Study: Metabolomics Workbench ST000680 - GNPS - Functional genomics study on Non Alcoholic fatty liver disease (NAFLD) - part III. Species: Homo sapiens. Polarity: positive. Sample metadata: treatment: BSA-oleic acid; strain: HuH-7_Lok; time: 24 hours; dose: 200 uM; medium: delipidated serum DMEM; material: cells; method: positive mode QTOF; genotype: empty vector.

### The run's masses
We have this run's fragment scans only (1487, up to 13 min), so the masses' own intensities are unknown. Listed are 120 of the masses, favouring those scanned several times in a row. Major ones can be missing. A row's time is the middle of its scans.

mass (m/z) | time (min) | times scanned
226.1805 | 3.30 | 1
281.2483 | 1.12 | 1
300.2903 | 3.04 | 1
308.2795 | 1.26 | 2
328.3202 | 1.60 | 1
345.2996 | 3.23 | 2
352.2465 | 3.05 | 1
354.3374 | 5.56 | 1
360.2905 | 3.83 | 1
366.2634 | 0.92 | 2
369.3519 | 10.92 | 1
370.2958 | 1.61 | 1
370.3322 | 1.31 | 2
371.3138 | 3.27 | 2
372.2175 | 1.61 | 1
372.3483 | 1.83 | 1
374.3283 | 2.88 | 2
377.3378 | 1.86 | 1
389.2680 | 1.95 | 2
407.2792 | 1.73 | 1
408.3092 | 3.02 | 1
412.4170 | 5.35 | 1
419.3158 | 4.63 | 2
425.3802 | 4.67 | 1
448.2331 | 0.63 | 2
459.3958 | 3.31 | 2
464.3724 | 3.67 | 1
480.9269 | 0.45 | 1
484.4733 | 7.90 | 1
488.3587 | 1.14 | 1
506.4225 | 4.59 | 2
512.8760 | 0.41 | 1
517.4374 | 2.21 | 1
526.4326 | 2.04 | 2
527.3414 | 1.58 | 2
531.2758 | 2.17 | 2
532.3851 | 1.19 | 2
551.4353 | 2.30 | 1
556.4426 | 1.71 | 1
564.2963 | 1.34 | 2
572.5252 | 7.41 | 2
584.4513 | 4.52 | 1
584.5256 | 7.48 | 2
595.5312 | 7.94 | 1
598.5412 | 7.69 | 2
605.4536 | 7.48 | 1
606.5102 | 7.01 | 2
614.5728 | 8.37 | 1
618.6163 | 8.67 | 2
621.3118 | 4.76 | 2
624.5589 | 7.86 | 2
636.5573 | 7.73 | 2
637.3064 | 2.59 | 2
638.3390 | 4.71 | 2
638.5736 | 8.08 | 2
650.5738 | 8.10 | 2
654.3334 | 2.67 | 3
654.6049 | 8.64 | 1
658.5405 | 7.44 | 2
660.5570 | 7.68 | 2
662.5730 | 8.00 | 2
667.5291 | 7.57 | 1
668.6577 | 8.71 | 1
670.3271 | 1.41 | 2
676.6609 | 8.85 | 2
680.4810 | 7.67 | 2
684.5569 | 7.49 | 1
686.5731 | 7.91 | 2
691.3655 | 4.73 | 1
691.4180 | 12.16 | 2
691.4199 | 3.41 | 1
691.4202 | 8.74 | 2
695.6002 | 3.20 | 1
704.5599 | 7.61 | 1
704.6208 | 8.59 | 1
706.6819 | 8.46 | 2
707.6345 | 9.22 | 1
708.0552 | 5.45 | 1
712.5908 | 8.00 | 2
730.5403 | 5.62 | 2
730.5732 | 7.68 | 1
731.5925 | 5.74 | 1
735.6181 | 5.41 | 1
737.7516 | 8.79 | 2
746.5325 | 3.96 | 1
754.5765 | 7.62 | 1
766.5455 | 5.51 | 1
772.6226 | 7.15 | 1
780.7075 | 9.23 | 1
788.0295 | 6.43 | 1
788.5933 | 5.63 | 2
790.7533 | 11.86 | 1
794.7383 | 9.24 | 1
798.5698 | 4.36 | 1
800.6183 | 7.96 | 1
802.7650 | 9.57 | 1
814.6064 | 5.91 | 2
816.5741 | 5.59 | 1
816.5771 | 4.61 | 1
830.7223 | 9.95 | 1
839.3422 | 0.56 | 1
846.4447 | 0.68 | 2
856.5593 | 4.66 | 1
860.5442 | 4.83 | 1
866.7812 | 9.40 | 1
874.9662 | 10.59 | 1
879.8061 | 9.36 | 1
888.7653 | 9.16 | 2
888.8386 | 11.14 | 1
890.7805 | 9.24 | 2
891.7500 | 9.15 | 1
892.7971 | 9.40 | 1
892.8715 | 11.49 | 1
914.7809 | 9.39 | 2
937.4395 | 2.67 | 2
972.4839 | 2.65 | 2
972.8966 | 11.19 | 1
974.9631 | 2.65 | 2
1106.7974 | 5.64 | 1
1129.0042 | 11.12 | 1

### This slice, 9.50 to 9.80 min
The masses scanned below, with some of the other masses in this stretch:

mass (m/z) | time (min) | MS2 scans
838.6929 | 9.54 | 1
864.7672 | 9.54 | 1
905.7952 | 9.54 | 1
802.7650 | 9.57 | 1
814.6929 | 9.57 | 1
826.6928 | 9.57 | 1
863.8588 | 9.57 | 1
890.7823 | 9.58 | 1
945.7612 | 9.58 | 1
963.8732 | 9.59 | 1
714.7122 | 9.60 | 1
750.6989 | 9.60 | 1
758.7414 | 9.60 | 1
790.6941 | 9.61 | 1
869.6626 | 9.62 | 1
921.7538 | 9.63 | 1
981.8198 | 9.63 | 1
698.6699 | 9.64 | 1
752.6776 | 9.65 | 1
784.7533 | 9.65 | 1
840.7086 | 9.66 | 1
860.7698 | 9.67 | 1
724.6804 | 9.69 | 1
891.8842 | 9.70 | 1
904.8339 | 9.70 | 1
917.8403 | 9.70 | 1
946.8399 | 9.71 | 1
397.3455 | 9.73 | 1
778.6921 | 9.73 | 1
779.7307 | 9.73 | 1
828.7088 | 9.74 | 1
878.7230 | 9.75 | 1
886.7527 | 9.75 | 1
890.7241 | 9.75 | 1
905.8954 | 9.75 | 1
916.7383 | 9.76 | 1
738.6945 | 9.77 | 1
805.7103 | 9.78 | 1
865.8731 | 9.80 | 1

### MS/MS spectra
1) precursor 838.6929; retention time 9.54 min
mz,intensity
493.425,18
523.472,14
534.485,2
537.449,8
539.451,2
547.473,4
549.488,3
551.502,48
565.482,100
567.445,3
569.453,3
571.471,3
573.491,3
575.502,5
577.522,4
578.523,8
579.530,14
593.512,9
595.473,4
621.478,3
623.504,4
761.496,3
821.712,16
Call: Assigned ions: 565.482 C35H65O5+, 551.502 C35H67O4+, 523.472 C33H63O4+, 493.425 C31H57O4+. C53H92NO6+; most likely C53H88O6 as [M+NH4]+. No structure assigned. Estimated probability 0.98.

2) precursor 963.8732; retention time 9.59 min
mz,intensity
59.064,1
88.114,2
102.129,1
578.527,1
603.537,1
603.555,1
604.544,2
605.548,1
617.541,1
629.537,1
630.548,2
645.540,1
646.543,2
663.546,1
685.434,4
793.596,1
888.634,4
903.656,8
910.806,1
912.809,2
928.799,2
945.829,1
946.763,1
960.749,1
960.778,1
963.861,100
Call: Tentative composition C59H115N2O7+. This ion alone may not settle the call.

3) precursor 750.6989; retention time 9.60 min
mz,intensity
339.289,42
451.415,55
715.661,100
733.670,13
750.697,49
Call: Assigned ions: 715.661 C47H87O4+, 451.415 C29H55O3+. Fragments are those of a diacylglycerol. Mass fits DG 18:1_26:1, C47H88O5, as [M+NH4]+.

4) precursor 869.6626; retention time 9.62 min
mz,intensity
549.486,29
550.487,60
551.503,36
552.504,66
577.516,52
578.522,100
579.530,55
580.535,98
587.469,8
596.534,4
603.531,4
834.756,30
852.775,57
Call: Ion formula C55H90NaO6+; adduct and structure open. This ion alone may not settle the call.

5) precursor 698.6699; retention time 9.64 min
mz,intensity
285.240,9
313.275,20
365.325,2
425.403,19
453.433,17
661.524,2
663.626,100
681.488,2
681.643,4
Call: Peaks explained: 663.626 C43H83O4+, 313.275 C19H37O3+. Tentative composition C43H88NO5+.

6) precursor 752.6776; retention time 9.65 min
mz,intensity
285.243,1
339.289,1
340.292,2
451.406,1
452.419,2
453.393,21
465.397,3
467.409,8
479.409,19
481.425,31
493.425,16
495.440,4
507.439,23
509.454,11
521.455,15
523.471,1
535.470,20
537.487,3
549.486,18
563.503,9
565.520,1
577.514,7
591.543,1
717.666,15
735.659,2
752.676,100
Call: Ion formula C46H90NO6+; adduct and structure open. Estimated probability 1.00. Likely class: Glycerolipids.

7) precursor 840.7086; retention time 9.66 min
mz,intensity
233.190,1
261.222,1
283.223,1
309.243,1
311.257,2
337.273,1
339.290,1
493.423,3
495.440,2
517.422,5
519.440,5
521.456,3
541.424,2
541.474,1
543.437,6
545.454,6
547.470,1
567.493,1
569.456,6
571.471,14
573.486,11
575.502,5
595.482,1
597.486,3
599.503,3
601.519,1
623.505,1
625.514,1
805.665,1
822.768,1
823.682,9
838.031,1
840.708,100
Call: [M+NH4]+ of TG 50:6, C53H90O6 (rule-based lipid annotation).

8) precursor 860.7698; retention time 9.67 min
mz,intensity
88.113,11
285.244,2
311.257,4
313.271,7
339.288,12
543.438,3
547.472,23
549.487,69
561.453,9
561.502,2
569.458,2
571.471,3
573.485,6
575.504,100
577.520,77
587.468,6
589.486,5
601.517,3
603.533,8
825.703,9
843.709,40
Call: Ion formula C54H102NO6+; adduct and structure open. Estimated probability 0.95. Likely class: Glycerolipids.

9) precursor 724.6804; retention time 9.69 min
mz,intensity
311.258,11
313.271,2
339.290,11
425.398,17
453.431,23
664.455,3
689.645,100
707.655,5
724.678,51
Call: DG 42:1, C45H86O5, [M+NH4]+; diacylglycerol by its class-specific fragments. Sum composition; the individual chains are not resolved.

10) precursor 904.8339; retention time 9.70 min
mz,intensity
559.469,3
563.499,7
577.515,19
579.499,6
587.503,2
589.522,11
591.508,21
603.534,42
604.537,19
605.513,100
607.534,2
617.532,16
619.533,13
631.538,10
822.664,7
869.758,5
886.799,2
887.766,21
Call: C57H110NO6+; most likely C57H106O6 as [M+NH4]+. No structure assigned. Estimated probability 0.94.

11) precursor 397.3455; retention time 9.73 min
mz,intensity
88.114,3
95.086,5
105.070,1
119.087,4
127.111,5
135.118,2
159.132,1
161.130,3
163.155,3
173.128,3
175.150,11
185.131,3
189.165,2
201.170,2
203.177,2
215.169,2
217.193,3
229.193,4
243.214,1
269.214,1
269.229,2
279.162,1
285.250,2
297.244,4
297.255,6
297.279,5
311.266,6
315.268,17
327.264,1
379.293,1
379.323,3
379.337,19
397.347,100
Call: C28H45O+; most likely C28H44O as [M+H]+. No structure assigned.

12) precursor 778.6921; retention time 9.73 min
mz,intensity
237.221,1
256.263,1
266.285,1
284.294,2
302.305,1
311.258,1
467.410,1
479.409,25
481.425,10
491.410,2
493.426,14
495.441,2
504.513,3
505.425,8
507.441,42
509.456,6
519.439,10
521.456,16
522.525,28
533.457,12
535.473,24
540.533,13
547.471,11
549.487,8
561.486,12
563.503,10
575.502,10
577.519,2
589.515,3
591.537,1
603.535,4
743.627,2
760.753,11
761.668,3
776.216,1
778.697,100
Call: Ion formula C48H92NO6+; adduct and structure open. Estimated probability 1.00. Likely class: Glycerolipids.

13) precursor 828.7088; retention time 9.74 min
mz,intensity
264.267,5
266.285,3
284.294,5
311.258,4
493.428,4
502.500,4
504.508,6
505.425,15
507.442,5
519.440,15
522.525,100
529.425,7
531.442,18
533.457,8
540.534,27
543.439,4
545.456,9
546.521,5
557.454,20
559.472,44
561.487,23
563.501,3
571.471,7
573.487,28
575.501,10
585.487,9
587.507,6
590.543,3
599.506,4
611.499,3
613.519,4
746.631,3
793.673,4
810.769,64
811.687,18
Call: Ion formula C52H94NO6+; adduct and structure open. Estimated probability 0.98. Likely class: Glycerolipids.

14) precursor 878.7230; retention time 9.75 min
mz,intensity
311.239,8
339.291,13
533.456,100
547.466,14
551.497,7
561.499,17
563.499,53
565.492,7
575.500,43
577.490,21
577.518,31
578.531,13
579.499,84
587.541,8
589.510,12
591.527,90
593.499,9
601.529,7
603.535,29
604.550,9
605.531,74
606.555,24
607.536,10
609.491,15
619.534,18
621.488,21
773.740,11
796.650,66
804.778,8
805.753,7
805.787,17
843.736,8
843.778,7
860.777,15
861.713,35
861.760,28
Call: Peaks explained: 579.499 C36H67O5+, 533.456 C34H61O4+. Tentative composition C56H96NO6+.

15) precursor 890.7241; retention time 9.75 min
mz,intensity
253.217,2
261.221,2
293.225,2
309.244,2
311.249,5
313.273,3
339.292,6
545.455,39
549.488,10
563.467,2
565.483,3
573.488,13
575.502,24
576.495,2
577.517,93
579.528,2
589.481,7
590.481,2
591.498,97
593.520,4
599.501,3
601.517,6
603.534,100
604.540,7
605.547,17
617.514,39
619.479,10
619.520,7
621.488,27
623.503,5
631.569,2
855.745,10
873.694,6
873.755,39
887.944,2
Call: Assigned product ions: 603.534 C39H71O4+, 591.498 C37H67O5+, 577.517 C37H69O4+. C57H96NO6+; most likely C57H92O6 as [M+NH4]+. No structure assigned. Estimated probability 0.92.

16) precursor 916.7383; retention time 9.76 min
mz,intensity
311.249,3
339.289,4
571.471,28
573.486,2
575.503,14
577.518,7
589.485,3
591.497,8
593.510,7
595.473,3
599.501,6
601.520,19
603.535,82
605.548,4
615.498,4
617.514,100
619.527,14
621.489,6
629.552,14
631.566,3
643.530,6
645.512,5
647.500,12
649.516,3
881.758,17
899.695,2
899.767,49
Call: Tentative composition C59H98NO6+.

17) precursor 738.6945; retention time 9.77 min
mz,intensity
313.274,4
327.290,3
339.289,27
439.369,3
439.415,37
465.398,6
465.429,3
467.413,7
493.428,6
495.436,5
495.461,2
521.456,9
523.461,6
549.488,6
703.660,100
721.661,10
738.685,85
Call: Level 3: DG 18:1_25:0 | C46H88O5 | [M+NH4]+.

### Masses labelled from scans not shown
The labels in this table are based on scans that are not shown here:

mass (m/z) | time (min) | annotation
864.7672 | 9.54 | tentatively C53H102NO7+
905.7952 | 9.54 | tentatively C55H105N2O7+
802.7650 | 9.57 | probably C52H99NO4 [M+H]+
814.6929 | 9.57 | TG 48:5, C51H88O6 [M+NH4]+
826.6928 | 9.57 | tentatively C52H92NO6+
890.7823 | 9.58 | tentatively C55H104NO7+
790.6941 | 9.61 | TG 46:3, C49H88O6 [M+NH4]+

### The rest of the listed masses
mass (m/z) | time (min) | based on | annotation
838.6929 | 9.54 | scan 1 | probably C53H88O6 [M+NH4]+
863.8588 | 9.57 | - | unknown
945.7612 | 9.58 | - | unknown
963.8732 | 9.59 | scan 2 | tentatively C59H115N2O7+
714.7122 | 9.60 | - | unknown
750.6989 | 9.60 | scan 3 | DG 18:1_26:1, C47H88O5 [M+NH4]+
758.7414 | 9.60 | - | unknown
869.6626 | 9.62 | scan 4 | probably C55H90NaO6+
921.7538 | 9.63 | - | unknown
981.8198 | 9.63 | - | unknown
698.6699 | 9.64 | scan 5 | tentatively C43H88NO5+
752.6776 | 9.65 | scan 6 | C46H90NO6+
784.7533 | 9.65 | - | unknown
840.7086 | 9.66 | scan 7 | TG 50:6, C53H90O6 [M+NH4]+
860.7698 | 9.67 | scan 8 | C54H102NO6+
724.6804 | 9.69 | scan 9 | DG 42:1, C45H86O5 [M+NH4]+
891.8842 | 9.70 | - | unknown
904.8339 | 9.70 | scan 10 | probably C57H106O6 [M+NH4]+
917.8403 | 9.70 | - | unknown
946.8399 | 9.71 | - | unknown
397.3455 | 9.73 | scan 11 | probably C28H44O [M+H]+
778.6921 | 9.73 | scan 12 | C48H92NO6+
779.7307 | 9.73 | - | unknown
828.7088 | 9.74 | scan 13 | C52H94NO6+
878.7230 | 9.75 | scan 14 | tentatively C56H96NO6+
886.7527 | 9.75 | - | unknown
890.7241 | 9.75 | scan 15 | probably C57H92O6 [M+NH4]+
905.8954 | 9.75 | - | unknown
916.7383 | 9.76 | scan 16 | tentatively C59H98NO6+
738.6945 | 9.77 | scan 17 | DG 18:1_25:0, C46H88O5 [M+NH4]+
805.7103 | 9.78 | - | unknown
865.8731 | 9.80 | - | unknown